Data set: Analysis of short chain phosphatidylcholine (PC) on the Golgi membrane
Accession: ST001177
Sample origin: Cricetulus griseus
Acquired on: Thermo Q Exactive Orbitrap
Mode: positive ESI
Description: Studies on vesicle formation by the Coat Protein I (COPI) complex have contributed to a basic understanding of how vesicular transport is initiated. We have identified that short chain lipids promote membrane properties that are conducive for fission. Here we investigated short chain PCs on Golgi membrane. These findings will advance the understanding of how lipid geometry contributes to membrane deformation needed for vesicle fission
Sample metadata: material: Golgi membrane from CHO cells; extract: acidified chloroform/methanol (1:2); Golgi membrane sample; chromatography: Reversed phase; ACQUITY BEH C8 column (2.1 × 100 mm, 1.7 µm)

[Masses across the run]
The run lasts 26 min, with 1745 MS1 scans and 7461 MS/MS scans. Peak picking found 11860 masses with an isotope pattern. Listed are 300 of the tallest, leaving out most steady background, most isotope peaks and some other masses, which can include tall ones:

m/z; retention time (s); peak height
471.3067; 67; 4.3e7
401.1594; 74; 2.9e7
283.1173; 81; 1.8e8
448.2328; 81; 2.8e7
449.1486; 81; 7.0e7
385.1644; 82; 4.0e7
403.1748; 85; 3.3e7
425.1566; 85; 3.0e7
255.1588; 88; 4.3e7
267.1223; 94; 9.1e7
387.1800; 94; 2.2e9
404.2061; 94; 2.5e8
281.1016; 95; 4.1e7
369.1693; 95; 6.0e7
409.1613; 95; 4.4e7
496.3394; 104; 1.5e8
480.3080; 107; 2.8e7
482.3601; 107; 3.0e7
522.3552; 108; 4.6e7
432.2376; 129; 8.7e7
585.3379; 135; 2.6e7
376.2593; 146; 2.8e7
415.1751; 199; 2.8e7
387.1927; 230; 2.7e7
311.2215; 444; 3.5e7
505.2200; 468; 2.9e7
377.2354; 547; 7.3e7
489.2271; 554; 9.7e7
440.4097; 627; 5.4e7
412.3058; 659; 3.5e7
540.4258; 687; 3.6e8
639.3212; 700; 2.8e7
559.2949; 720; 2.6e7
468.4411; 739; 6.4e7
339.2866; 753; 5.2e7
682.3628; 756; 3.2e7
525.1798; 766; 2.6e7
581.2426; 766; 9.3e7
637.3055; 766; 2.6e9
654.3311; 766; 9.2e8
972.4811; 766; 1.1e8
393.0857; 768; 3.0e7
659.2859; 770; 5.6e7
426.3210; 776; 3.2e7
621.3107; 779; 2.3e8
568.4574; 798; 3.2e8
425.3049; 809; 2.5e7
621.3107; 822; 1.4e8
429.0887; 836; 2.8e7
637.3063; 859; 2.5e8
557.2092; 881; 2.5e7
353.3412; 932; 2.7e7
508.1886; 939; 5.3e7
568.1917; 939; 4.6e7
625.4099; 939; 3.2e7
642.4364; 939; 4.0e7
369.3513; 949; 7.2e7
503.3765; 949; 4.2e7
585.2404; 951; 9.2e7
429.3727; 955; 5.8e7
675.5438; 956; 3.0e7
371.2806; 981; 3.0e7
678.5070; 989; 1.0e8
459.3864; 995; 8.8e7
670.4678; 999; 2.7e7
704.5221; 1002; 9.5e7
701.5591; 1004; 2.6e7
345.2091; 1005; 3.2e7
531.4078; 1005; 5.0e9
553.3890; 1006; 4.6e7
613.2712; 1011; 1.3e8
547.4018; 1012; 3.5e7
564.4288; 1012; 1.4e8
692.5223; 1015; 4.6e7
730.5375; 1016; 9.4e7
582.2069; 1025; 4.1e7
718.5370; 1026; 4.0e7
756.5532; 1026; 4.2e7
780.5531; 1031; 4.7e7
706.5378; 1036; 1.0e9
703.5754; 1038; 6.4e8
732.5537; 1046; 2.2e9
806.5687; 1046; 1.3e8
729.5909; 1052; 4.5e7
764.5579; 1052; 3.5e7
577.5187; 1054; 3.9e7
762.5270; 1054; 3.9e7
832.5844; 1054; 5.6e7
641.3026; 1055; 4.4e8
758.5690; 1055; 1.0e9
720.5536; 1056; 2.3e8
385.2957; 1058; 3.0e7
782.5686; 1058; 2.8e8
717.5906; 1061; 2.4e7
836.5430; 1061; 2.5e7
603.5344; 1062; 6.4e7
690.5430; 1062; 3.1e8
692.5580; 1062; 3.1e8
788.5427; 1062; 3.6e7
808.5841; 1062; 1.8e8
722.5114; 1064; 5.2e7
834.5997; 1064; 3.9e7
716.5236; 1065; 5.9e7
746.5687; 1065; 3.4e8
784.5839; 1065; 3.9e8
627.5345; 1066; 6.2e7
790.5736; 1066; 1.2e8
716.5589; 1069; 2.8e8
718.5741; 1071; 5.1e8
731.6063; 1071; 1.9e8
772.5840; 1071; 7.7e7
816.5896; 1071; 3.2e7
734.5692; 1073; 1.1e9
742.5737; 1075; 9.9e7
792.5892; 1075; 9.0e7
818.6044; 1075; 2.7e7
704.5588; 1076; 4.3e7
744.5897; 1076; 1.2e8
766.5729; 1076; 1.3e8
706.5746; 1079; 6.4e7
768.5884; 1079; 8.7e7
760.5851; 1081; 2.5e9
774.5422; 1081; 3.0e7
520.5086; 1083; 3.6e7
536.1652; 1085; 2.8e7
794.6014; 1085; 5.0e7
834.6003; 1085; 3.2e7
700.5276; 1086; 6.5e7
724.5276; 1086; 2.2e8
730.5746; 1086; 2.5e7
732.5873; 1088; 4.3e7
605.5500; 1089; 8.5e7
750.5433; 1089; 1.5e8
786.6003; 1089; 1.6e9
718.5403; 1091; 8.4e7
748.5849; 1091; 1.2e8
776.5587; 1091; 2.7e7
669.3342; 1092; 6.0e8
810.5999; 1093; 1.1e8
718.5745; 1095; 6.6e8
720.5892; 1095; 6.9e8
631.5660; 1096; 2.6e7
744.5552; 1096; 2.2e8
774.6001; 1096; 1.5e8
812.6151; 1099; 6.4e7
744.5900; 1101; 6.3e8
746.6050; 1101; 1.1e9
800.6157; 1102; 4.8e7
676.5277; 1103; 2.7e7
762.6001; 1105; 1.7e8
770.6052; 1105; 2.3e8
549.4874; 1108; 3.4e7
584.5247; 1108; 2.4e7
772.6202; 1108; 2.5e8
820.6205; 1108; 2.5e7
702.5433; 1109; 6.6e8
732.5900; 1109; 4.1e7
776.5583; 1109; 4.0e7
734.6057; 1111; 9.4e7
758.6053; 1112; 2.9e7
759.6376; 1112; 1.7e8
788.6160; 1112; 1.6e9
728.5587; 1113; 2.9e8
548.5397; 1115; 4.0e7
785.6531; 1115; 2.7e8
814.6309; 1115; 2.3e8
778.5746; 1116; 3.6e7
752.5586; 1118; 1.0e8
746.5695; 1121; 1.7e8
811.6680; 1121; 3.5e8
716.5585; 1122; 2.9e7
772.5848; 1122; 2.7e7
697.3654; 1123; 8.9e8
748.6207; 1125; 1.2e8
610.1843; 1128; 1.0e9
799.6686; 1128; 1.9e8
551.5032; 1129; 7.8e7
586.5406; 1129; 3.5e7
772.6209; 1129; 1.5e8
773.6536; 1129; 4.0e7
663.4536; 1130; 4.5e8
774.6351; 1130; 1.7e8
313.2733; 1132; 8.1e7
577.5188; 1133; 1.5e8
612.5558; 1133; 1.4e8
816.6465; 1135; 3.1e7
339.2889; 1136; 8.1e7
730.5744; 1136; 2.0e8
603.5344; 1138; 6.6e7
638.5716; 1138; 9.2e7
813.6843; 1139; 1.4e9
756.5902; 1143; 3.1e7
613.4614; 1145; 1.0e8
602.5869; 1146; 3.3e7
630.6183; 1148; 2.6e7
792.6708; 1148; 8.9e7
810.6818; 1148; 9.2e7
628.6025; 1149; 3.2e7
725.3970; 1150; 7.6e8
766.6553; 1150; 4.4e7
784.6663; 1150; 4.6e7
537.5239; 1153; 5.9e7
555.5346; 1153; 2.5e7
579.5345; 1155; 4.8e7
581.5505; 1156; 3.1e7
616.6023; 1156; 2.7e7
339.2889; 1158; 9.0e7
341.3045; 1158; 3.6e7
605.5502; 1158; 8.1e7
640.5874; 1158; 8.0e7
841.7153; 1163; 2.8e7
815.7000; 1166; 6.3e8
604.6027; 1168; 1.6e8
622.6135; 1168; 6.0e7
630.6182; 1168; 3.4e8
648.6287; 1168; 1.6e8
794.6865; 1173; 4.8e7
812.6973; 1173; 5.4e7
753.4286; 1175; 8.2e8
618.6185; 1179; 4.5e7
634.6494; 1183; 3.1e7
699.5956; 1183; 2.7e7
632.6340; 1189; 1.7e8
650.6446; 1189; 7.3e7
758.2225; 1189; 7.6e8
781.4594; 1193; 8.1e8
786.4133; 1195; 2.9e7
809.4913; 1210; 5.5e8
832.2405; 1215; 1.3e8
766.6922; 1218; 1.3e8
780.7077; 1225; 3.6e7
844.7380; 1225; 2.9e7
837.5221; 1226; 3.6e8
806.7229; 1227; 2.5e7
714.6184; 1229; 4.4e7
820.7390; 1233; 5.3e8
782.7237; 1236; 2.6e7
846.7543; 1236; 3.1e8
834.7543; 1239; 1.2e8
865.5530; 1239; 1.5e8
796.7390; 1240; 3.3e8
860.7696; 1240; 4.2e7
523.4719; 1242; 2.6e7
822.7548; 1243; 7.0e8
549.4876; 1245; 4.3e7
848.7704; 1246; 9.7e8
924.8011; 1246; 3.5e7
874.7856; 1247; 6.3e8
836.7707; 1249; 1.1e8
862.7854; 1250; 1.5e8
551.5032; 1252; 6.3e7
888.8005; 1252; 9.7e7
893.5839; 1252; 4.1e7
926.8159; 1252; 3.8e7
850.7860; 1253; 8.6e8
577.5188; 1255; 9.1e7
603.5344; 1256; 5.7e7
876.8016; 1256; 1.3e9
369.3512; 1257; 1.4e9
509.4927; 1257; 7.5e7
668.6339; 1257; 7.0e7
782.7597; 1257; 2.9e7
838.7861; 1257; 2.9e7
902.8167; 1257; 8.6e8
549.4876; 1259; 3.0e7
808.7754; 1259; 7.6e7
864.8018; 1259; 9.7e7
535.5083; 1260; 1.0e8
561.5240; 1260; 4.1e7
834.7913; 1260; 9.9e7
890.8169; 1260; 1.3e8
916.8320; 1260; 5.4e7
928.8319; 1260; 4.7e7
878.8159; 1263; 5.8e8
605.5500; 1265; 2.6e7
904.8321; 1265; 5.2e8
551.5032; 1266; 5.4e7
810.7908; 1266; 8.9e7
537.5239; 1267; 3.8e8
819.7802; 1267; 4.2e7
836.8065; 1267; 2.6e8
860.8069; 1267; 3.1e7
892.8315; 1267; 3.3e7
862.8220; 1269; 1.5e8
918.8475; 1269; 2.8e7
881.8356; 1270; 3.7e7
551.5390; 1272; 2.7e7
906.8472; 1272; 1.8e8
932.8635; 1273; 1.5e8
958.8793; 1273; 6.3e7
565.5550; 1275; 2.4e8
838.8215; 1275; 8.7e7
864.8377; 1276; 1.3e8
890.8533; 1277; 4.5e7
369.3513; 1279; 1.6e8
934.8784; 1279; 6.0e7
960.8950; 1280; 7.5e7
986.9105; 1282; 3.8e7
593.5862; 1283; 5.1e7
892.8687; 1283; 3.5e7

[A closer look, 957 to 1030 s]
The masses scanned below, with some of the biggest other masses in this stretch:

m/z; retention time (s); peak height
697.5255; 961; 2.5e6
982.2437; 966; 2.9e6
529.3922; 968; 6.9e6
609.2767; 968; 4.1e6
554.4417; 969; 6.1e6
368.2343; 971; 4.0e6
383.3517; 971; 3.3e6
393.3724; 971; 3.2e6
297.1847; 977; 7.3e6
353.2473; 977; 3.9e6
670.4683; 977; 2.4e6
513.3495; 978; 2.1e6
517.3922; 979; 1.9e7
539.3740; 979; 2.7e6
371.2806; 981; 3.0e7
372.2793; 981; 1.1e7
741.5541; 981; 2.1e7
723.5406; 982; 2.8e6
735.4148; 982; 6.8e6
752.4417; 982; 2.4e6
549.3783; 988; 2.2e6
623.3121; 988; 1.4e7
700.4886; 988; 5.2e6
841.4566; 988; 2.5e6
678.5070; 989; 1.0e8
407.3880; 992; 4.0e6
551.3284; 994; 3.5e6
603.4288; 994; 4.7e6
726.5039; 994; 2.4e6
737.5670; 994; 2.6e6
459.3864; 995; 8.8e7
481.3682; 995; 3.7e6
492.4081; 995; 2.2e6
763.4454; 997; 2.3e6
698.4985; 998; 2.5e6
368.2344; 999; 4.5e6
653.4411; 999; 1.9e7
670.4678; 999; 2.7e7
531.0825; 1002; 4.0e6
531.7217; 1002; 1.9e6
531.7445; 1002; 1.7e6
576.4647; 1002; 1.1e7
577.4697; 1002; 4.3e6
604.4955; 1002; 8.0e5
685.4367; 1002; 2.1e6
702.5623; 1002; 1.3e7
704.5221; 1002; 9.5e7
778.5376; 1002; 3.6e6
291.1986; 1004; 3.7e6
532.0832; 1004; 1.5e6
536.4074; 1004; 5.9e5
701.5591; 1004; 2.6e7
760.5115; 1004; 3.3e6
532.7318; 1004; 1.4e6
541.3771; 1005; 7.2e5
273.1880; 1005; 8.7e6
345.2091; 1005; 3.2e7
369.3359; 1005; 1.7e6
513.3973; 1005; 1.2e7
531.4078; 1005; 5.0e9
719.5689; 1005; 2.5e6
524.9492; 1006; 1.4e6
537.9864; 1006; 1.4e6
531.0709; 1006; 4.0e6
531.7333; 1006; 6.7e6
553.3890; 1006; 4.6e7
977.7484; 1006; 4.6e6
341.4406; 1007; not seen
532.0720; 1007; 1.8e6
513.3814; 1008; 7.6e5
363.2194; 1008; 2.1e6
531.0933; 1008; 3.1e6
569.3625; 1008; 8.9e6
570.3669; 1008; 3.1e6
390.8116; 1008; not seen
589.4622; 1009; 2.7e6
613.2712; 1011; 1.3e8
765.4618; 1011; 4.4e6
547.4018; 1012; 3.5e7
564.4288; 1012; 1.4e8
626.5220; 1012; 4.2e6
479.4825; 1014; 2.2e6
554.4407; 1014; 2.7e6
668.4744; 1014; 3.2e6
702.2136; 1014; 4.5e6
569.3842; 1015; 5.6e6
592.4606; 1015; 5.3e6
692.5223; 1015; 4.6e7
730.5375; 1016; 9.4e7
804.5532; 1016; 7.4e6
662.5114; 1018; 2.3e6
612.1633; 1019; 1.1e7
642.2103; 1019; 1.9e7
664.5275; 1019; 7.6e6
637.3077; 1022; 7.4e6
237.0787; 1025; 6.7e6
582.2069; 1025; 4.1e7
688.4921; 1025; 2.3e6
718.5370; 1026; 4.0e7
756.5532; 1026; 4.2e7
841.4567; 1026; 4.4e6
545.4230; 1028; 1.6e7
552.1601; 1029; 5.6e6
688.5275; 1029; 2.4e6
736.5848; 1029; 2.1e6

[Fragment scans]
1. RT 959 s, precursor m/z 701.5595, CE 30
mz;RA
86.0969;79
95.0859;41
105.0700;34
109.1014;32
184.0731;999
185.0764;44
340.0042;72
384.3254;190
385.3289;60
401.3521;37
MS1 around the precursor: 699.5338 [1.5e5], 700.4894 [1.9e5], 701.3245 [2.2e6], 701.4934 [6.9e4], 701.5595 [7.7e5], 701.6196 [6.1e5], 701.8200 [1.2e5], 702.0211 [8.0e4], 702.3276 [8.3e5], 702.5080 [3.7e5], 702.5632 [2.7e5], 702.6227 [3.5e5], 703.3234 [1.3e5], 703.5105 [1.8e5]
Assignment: Ion C39H78N2O6P+, likely [M+H]+ of C39H77N2O6P; structure open.
Peaks: 384.3254: C26H42NO+; 184.0731: C5H15NO4P+; 95.0859: C7H11+; 86.0969: C5H12N+

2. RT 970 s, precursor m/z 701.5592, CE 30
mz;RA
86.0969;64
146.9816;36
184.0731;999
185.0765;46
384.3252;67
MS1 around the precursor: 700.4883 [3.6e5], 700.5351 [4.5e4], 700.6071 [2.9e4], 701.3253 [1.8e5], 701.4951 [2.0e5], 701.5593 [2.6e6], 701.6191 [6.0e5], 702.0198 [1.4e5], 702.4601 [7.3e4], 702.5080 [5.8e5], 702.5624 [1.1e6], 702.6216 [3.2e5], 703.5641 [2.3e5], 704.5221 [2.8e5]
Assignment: Ion C39H78N2O6P+, likely [M+H]+ of C39H77N2O6P; structure open. Likely class: Sphingolipids.
Peaks: 184.0731: C5H15NO4P+; 86.0969: C5H12N+

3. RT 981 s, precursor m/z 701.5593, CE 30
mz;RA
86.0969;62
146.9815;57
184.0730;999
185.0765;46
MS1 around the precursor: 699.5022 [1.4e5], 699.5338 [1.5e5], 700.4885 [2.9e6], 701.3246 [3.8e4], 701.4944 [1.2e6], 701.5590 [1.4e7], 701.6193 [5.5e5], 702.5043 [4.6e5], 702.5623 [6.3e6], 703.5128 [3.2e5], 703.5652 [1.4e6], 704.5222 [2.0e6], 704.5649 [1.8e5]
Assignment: Ion C39H78N2O6P+, likely [M+H]+ of C39H77N2O6P; structure open. Likely class: Sphingolipids.
Peaks: 184.0730: C5H15NO4P+; 86.0969: C5H12N+

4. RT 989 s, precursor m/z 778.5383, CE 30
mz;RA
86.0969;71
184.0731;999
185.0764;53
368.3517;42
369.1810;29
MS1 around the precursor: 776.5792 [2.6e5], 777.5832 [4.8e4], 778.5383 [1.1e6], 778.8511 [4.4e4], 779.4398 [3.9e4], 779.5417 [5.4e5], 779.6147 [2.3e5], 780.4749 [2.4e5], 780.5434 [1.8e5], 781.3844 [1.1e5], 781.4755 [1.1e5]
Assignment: Level 3: PC 36:6 | C44H76NO8P | [M+H]+.
Peaks: 368.3517: C23H46NO2+; 184.0731: C5H15NO4P+; 86.0969: C5H12N+

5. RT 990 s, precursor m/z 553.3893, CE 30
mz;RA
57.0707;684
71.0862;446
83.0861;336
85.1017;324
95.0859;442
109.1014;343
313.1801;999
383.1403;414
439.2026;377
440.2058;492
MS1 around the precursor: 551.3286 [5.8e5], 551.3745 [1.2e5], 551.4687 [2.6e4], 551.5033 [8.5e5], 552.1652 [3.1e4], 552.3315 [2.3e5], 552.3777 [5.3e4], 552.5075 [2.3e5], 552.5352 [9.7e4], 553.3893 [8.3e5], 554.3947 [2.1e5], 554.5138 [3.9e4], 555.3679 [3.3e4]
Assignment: Best ion formula, uncertain: C30H58NaO5S+. This scan alone may not settle the call.
Structure candidates for C30H58O5S [M+Na]+, most likely first: 24% Didodecyl 3,3'-sulphinylbispropionate, CCCCCCCCCCCCOC(=O)CC[S+]([O-])CCC(=O)OCCCCCCCCCCCC; 76% none of these
Peaks: 109.1014: C8H13+; 95.0859: C7H11+; 85.1017: C6H13+; 83.0861: C6H11+; 71.0862: C5H11+; 57.0707: C4H9+

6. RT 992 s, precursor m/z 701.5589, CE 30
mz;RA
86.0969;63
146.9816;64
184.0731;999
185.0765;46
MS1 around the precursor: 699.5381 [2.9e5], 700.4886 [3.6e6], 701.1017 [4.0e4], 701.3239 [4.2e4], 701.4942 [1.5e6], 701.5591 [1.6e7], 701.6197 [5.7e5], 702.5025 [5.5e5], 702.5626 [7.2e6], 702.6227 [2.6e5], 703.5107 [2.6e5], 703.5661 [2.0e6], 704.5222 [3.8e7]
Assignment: Lipid SM 34:2;O2 (C39H77N2O6P, [M+H]+); chains and positions are not fixed.
Peaks: 184.0731: C5H15NO4P+; 86.0969: C5H12N+

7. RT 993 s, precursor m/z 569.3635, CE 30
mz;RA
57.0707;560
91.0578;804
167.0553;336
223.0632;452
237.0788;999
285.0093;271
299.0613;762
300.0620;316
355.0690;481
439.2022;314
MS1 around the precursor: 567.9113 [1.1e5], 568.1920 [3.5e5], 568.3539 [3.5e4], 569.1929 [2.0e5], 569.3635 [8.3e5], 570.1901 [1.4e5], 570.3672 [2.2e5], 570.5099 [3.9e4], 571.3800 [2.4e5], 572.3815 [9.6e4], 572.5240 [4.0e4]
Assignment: Comes out with scan 5, and the two masses fit one molecule, C30H58O5S, as [M+Na]+ there and [M+K]+ here. Going by this scan only: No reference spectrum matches. Formula: undetermined.

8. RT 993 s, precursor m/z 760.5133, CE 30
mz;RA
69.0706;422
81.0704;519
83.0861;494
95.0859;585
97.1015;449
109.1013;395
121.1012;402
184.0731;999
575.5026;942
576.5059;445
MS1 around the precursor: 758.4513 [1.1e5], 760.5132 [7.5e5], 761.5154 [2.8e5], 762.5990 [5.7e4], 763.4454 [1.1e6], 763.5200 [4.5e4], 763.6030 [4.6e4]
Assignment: Ion C40H75NO10P+, likely [M+H]+ of C40H74NO10P; structure open. Likely class: Glycerophospholipids.
Peaks: 575.5026: C37H67O4+; 184.0731: C5H15NO4P+; 121.1012: C9H13+; 109.1013: C8H13+; 97.1015: C7H13+; 95.0859: C7H11+; 83.0861: C6H11+; 81.0704: C6H9+; 69.0706: C5H9+

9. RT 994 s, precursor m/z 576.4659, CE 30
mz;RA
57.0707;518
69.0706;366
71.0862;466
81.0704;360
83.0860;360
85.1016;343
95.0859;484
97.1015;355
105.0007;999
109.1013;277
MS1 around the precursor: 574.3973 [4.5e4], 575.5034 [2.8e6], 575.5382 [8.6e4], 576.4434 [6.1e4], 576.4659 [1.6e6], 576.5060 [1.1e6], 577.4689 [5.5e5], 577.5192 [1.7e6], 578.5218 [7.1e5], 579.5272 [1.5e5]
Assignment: Ion C32H66NO5S+, likely [M+NH4]+ of C32H62O5S; structure open.
Peaks: 109.1013: C8H13+; 105.0007: C3H5O2S+; 97.1015: C7H13+; 95.0859: C7H11+; 85.1016: C6H13+; 83.0860: C6H11+; 81.0704: C6H9+; 71.0862: C5H11+; 69.0706: C5H9+; 57.0707: C4H9+

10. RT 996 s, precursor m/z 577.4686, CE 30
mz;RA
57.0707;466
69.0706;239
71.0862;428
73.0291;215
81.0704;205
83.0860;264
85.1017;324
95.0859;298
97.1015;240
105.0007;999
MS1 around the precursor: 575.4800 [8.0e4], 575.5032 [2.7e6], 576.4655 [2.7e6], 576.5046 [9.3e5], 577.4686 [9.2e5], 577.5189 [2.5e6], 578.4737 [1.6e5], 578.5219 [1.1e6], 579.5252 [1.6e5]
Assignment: Ion C32H66NO5S+, likely [M+NH4]+ of C32H62O5S; structure open. The selected precursor is its M+1 isotope peak. The spectrum may be mixed.

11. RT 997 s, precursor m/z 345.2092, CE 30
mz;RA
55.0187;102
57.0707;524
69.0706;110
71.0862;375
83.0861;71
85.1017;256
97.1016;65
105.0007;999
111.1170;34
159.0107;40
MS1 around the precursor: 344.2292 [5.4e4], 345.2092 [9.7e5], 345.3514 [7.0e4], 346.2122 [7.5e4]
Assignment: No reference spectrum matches. Formula: undetermined. Low-mass fragments fit 97.1016 C7H13+, 85.1017 C6H13+, 83.0861 C6H11+, 71.0862 C5H11+, 69.0706 C5H9+.

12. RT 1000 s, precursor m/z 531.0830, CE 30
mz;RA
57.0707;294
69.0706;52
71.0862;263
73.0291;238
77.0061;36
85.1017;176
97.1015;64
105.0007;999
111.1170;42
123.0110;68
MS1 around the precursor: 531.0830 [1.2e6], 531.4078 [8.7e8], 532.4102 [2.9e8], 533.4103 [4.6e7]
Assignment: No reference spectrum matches. Formula: undetermined. Low-mass fragments fit 97.1015 C7H13+, 85.1017 C6H13+, 73.0291 C3H5O2+, 71.0862 C5H11+, 69.0706 C5H9+. The spectrum may be mixed.

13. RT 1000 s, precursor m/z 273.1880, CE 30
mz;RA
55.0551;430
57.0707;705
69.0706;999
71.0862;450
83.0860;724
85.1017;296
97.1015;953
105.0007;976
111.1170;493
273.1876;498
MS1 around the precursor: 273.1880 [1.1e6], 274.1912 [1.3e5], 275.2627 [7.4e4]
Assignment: Best ion formula, uncertain: C15H29O2S+.
Peaks: 273.1876: precursor; 111.1170: C8H15+; 105.0007: C3H5O2S+; 97.1015: C7H13+; 85.1017: C6H13+; 83.0860: C6H11+; 71.0862: C5H11+; 69.0706: C5H9+; 57.0707: C4H9+; 55.0551: C4H7+

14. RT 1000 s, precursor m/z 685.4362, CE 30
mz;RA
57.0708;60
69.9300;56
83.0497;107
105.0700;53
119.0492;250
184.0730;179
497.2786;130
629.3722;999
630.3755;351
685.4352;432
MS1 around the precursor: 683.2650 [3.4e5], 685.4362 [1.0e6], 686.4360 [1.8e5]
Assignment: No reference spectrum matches. Formula: undetermined. Low-mass fragments fit 105.0700 C8H9+, 83.0497 C5H7O+.

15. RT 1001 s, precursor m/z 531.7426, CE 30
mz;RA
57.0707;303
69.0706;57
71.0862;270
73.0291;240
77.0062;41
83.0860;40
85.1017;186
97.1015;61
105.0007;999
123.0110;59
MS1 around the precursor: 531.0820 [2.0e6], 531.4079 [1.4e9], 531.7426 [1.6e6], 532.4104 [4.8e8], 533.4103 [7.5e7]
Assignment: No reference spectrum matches. Formula: undetermined. Low-mass fragments fit 97.1015 C7H13+, 85.1017 C6H13+, 73.0291 C3H5O2+, 71.0862 C5H11+, 69.0706 C5H9+. The spectrum may be mixed.

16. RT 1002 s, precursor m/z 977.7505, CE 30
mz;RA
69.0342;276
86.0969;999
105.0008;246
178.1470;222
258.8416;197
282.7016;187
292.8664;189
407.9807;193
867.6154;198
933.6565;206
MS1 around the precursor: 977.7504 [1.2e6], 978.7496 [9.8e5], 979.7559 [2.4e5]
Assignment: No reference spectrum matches. Formula: undetermined. Low-mass fragments fit 86.0969 C5H12N+, 69.0342 C4H5O+. Often a marker: 86.0969 (leucine or isoleucine immonium); isomers are possible.

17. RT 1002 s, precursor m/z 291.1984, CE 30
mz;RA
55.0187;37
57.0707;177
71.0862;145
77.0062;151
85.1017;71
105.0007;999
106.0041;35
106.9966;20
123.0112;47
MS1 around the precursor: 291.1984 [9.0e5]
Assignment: Best ion formula, uncertain: C15H31O3S+.
Peaks: 123.0112: C3H7O3S+; 105.0007: C3H5O2S+; 85.1017: C6H13+; 77.0062: C2H5OS+; 71.0862: C5H11+; 57.0707: C4H9+

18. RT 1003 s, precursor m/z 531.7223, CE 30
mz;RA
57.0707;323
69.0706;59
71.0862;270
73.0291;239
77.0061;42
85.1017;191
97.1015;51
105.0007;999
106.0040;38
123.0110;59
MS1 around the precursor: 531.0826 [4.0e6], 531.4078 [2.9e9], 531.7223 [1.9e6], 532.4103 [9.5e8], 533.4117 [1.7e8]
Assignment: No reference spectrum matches. Formula: undetermined. Low-mass fragments fit 97.1015 C7H13+, 85.1017 C6H13+, 73.0291 C3H5O2+, 71.0862 C5H11+, 69.0706 C5H9+. The spectrum may be mixed.

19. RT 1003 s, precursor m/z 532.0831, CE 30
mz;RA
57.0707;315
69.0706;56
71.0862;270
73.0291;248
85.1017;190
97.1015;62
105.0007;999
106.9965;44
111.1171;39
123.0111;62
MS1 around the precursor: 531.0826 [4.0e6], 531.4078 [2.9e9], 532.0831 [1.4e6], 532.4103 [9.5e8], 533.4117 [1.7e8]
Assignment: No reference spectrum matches. Formula: undetermined. Low-mass fragments fit 97.1015 C7H13+, 85.1017 C6H13+, 73.0291 C3H5O2+, 71.0862 C5H11+, 69.0706 C5H9+. The spectrum may be mixed.

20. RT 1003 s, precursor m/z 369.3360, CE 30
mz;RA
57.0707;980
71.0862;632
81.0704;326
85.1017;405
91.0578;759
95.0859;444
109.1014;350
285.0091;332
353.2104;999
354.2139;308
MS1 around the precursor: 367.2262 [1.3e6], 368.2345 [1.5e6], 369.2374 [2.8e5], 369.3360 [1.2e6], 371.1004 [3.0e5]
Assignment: Ion C23H45O3+, likely [M+H]+ of C23H44O3; structure open.
Peaks: 109.1014: C8H13+; 95.0859: C7H11+; 85.1017: C6H13+; 81.0704: C6H9+; 71.0862: C5H11+; 57.0707: C4H9+

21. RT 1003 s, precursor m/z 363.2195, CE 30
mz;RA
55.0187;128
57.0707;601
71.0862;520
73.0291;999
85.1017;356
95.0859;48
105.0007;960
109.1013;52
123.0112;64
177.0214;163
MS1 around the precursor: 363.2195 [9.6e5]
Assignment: Best ion formula, uncertain: C18H35O5S+.
Structure candidates for C18H34O5S [M+H]+, most likely first: 17% CCCCCCCCCCCCOC(=O)CCS(=O)CCC(=O)O (in silico); 83% none of these
Peaks: 177.0214: C6H9O4S+; 123.0112: C3H7O3S+; 109.1013: C8H13+; 105.0007: C3H5O2S+; 95.0859: C7H11+; 85.1017: C6H13+; 73.0291: C3H5O2+; 71.0862: C5H11+; 57.0707: C4H9+; 55.0187: C3H3O+

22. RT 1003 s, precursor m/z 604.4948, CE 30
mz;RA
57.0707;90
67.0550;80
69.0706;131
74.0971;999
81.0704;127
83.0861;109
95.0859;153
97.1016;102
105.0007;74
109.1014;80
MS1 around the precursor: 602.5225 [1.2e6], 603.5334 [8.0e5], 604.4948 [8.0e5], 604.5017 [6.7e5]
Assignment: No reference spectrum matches. Candidate ion formulas, none certain: C34H70NO5S+, score 0.31; C37H66NO5+, score 0.17. Low-mass fragments fit 109.1014 C8H13+, 97.1016 C7H13+, 95.0859 C7H11+, 83.0861 C6H11+, 81.0704 C6H9+, 74.0971 C4H12N+, 69.0706 C5H9+.

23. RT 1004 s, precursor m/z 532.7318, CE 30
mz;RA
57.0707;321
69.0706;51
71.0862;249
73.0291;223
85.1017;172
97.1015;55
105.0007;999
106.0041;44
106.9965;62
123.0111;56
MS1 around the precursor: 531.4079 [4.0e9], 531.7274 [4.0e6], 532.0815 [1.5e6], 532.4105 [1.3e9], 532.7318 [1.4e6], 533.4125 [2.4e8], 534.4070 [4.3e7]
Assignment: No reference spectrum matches. Formula: undetermined. Low-mass fragments fit 97.1015 C7H13+, 85.1017 C6H13+, 73.0291 C3H5O2+, 71.0862 C5H11+, 69.0706 C5H9+. The spectrum may be mixed.

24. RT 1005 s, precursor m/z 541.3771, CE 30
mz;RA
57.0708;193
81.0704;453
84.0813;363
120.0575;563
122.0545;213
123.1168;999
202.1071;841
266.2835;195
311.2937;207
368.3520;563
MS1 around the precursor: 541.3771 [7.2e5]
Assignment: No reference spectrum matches. Formula: undetermined. Low-mass fragments fit 84.0813 C5H10N+, 81.0704 C6H9+. Often a marker: 84.0813 (lysine or pipecolate immonium); isomers are possible.

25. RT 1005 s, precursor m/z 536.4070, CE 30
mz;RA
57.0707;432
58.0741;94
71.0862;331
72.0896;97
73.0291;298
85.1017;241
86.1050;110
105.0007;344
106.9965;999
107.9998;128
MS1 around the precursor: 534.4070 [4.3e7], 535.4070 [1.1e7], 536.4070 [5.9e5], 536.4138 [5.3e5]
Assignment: Best ion formula, uncertain: C28H59NO6P+.

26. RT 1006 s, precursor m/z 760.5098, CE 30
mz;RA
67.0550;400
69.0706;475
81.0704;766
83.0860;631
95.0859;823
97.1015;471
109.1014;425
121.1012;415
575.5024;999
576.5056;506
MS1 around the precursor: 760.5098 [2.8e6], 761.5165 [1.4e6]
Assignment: Fragments are those of a phosphatidylserine. Mass fits PS 34:2, C40H74NO10P, as [M+H]+. Only the total of carbons and double bonds is known.
Peaks: 575.5024: C37H67O4+; 121.1012: C9H13+; 109.1014: C8H13+; 97.1015: C7H13+; 95.0859: C7H11+; 83.0860: C6H11+; 81.0704: C6H9+; 69.0706: C5H9+; 67.0550: C5H7+

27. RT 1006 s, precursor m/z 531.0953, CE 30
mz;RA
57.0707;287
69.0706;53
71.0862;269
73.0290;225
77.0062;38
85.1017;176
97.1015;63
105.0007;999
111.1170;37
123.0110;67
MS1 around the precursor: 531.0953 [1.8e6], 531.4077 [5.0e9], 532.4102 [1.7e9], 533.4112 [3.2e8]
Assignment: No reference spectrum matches. Candidate ion formulas, none certain: C25H23O11S+, score 0.24. Low-mass fragments fit 97.1015 C7H13+, 85.1017 C6H13+, 73.0290 C3H5O2+, 71.0862 C5H11+, 69.0706 C5H9+. The spectrum may be mixed.

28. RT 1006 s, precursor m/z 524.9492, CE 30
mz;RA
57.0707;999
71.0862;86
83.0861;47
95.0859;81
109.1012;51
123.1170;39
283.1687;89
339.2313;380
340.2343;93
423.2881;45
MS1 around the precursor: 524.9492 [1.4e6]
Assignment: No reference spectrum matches. Formula: undetermined. Low-mass fragments fit 109.1012 C8H13+, 95.0859 C7H11+, 71.0862 C5H11+.

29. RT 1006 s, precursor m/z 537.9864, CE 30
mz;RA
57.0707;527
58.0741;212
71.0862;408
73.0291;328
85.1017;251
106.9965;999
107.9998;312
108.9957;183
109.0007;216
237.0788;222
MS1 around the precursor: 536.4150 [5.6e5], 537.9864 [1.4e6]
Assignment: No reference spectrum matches. Formula: undetermined. Low-mass fragments fit 85.1017 C6H13+, 73.0291 C3H5O2+, 71.0862 C5H11+.

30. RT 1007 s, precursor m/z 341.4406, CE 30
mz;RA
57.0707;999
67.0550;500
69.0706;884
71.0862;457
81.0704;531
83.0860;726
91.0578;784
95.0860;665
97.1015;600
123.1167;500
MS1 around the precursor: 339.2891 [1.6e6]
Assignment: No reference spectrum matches. Formula: undetermined. Low-mass fragments fit 97.1015 C7H13+, 95.0860 C7H11+, 83.0860 C6H11+, 81.0704 C6H9+, 71.0862 C5H11+, 69.0706 C5H9+.

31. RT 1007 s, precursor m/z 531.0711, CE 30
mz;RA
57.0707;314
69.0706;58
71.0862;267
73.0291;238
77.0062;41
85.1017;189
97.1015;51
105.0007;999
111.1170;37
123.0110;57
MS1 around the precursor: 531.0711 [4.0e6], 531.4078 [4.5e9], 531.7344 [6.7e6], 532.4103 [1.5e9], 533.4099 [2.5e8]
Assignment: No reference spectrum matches. Formula: undetermined. Low-mass fragments fit 97.1015 C7H13+, 85.1017 C6H13+, 73.0291 C3H5O2+, 71.0862 C5H11+, 69.0706 C5H9+. The spectrum may be mixed.

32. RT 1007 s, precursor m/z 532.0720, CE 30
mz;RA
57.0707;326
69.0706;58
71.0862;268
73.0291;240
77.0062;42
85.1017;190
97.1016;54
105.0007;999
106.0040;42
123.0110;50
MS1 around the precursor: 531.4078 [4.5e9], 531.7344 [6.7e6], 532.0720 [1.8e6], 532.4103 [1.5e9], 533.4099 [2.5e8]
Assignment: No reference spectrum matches. Formula: undetermined. Low-mass fragments fit 97.1016 C7H13+, 85.1017 C6H13+, 73.0291 C3H5O2+, 71.0862 C5H11+, 69.0706 C5H9+. The spectrum may be mixed.

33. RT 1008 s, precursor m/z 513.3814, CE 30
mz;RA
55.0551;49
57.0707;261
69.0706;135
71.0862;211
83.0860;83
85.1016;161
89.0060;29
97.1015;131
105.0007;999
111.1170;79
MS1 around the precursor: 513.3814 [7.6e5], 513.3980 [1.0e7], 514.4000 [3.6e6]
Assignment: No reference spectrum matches. Formula: undetermined. Low-mass fragments fit 111.1170 C8H15+, 97.1015 C7H13+, 85.1016 C6H13+, 83.0860 C6H11+, 71.0862 C5H11+, 69.0706 C5H9+. The spectrum may be mixed.

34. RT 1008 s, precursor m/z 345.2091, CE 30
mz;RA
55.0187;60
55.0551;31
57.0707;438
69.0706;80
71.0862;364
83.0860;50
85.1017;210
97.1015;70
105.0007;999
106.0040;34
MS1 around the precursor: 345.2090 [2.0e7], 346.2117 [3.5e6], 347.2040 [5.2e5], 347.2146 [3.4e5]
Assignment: Best ion formula, uncertain: C18H33O4S+. Another ion of the same compound would help confirm this.
Peaks: 105.0007: C3H5O2S+; 97.1015: C7H13+; 85.1017: C6H13+; 83.0860: C6H11+; 71.0862: C5H11+; 69.0706: C5H9+; 57.0707: C4H9+; 55.0187: C3H3O+

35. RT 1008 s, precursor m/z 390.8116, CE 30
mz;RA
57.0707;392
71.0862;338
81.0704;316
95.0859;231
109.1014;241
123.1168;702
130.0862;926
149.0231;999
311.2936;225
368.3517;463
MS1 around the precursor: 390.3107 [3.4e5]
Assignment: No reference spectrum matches. Formula: undetermined. Low-mass fragments fit 130.0862 C6H12NO2+, 109.1014 C8H13+, 95.0859 C7H11+, 81.0704 C6H9+, 71.0862 C5H11+.

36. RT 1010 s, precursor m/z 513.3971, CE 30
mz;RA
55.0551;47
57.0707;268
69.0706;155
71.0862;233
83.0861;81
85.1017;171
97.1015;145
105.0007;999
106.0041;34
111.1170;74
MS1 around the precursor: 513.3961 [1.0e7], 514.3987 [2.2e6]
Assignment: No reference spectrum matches. Candidate ion formulas, none certain: C30H57O4S+, score 0.84. Assuming C30H57O4S+: peaks explained: 111.1170 C8H15+, 105.0007 C3H5O2S+, 97.1015 C7H13+, 85.1017 C6H13+, 83.0861 C6H11+, 71.0862 C5H11+, 69.0706 C5H9+, 57.0707 C4H9+, 55.0551 C4H7+.

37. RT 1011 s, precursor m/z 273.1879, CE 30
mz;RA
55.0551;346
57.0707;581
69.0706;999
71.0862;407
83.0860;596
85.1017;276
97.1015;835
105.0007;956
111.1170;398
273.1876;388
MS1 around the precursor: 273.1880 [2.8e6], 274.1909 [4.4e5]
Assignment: Best ion formula, uncertain: C15H29O2S+.
Peaks: 273.1876: precursor; 111.1170: C8H15+; 105.0007: C3H5O2S+; 97.1015: C7H13+; 85.1017: C6H13+; 83.0860: C6H11+; 71.0862: C5H11+; 69.0706: C5H9+; 57.0707: C4H9+; 55.0551: C4H7+

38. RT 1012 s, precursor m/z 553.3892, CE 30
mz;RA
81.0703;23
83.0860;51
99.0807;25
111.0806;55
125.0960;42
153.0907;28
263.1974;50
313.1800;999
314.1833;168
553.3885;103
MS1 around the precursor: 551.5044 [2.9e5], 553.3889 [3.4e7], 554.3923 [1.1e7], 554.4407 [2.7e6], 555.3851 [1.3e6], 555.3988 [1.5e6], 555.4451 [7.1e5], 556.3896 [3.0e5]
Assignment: Best ion formula, uncertain: C30H58NaO5S+.

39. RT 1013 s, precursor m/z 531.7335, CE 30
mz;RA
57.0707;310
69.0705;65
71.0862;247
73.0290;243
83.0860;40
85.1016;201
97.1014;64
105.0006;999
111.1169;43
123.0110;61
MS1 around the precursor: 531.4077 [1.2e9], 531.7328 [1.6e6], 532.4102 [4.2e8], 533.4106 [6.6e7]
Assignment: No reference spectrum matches. Formula: undetermined. Low-mass fragments fit 97.1014 C7H13+, 85.1016 C6H13+, 73.0290 C3H5O2+, 71.0862 C5H11+, 69.0705 C5H9+. The spectrum may be mixed.

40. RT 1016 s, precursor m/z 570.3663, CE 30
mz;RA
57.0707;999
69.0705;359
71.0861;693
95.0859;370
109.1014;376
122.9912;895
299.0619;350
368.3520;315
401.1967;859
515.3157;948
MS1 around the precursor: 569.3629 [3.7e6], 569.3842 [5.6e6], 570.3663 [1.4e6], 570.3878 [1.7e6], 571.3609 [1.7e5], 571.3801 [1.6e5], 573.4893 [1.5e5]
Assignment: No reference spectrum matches. Formula: undetermined. Low-mass fragments fit 109.1014 C8H13+, 95.0859 C7H11+, 71.0861 C5H11+, 69.0705 C5H9+. The spectrum may be mixed.

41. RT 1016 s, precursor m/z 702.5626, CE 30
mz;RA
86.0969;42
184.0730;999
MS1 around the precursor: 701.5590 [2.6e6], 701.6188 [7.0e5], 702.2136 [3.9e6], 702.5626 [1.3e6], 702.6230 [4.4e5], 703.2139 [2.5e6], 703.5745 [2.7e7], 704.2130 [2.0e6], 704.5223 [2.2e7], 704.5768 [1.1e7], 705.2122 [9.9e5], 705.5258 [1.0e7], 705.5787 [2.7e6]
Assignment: Lipid SM 34:2;O2 (C39H77N2O6P, [M+H]+); chains and positions are not fixed. The selected precursor is its M+1 isotope peak. The spectrum may be mixed.

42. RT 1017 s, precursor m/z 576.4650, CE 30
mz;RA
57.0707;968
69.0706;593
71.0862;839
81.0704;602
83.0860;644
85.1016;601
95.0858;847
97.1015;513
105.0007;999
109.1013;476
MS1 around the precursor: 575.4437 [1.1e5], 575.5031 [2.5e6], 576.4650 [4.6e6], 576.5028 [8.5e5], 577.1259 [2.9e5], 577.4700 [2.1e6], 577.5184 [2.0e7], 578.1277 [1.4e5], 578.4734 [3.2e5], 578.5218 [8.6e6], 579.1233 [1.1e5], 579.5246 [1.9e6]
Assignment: Ion C32H66NO5S+, likely [M+NH4]+ of C32H62O5S; structure open.
Peaks: 109.1013: C8H13+; 105.0007: C3H5O2S+; 97.1015: C7H13+; 95.0858: C7H11+; 85.1016: C6H13+; 83.0860: C6H11+; 81.0704: C6H9+; 71.0862: C5H11+; 69.0706: C5H9+; 57.0707: C4H9+

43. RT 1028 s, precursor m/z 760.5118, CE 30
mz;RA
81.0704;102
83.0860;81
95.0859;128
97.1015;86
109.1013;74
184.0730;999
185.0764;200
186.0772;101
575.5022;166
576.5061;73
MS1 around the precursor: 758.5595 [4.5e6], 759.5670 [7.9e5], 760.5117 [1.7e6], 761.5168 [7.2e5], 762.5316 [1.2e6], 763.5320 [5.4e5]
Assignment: Ion C40H75NO10P+, likely [M+H]+ of C40H74NO10P; structure open. Likely class: Glycerophospholipids.
Peaks: 184.0730: C5H15NO4P+; 109.1013: C8H13+; 97.1015: C7H13+; 95.0859: C7H11+; 83.0860: C6H11+; 81.0704: C6H9+

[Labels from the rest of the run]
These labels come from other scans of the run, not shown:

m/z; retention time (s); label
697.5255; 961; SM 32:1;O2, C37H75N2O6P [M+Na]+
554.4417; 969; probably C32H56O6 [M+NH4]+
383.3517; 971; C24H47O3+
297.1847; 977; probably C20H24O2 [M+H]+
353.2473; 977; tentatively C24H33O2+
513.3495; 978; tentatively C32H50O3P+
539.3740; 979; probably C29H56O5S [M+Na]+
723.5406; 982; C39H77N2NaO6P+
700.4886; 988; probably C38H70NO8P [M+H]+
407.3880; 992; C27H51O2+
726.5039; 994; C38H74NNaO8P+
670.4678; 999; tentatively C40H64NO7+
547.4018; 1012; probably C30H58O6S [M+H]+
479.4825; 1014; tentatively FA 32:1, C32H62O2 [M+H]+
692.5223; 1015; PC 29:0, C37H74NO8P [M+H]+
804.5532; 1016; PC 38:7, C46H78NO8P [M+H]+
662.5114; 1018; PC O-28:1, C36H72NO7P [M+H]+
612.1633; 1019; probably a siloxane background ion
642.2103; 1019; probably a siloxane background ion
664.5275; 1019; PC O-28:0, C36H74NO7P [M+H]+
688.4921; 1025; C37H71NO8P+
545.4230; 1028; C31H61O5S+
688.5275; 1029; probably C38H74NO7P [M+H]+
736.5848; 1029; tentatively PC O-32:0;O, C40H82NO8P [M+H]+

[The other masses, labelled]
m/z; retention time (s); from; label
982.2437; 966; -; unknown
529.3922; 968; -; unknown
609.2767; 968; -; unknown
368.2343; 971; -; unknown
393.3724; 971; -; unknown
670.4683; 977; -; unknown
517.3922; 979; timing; probably [M+H]+ of the molecule that gives 539.3740 (C29H56O5S)
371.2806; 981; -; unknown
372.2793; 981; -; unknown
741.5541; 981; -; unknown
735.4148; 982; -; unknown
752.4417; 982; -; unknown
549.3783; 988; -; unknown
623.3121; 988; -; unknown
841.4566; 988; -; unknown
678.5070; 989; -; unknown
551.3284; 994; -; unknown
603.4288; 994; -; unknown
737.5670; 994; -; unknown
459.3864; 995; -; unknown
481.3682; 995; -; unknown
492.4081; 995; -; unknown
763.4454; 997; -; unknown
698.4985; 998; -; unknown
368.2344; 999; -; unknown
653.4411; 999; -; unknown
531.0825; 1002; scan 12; unknown
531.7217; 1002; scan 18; unknown
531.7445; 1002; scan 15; unknown
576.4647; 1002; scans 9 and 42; probably C32H62O5S [M+NH4]+
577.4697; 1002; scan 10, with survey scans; probably an isotope peak of 576.4647
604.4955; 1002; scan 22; unknown
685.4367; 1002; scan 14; unknown
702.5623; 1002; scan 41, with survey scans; probably an isotope peak of 701.5591
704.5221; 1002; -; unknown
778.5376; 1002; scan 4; PC 36:6, C44H76NO8P [M+H]+
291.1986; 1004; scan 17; tentatively C15H31O3S+
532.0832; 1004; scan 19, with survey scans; probably an isotope peak of 531.0825
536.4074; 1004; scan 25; tentatively C28H59NO6P+
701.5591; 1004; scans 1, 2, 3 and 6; SM 34:2;O2, C39H77N2O6P [M+H]+
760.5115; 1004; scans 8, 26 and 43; PS 34:2, C40H74NO10P [M+H]+
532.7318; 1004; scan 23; unknown
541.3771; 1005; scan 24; unknown
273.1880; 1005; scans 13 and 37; tentatively C15H29O2S+
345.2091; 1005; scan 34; tentatively C18H33O4S+
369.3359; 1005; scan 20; probably C23H44O3 [M+H]+
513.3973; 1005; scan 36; unknown
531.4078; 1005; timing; probably [M+H]+ of the molecule that gives 553.3890 (tentatively C30H58O5S)
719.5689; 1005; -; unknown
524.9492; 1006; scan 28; unknown
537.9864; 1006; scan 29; unknown
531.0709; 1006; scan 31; unknown
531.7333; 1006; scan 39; unknown
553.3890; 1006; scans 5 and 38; tentatively C30H58NaO5S+, which with 531.4078 and 569.3625 fits [M+Na]+ of C30H58O5S
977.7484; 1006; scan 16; unknown
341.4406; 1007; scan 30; unknown
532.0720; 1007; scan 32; unknown
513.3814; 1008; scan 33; unknown
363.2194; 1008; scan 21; tentatively C18H35O5S+
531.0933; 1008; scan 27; unknown
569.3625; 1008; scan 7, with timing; probably [M+K]+ of the molecule that gives 553.3890 (tentatively C30H58O5S)
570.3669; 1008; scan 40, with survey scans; probably an isotope peak of 569.3625
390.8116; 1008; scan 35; unknown
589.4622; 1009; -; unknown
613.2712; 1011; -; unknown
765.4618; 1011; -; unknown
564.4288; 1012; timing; probably [M+NH4]+ of the molecule that gives 547.4018 (C30H58O6S)
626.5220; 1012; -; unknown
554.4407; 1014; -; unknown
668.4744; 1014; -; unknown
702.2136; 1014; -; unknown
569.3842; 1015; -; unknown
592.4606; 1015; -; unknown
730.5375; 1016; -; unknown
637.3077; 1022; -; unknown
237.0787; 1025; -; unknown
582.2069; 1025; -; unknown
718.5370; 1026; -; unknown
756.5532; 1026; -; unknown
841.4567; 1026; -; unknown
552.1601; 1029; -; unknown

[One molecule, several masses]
- At 979 s, 2 masses probably come from one molecule, C29H56O5S: 539.3740 [M+Na]+ and 517.3922 [M+H]+.
- At 1006 s, 3 masses probably come from one molecule, C30H58O5S: 553.3890 [M+Na]+, 531.4078 [M+H]+ and 569.3625 [M+K]+.
- At 1012 s, 2 masses probably come from one molecule, C30H58O6S: 547.4018 [M+H]+ and 564.4288 [M+NH4]+.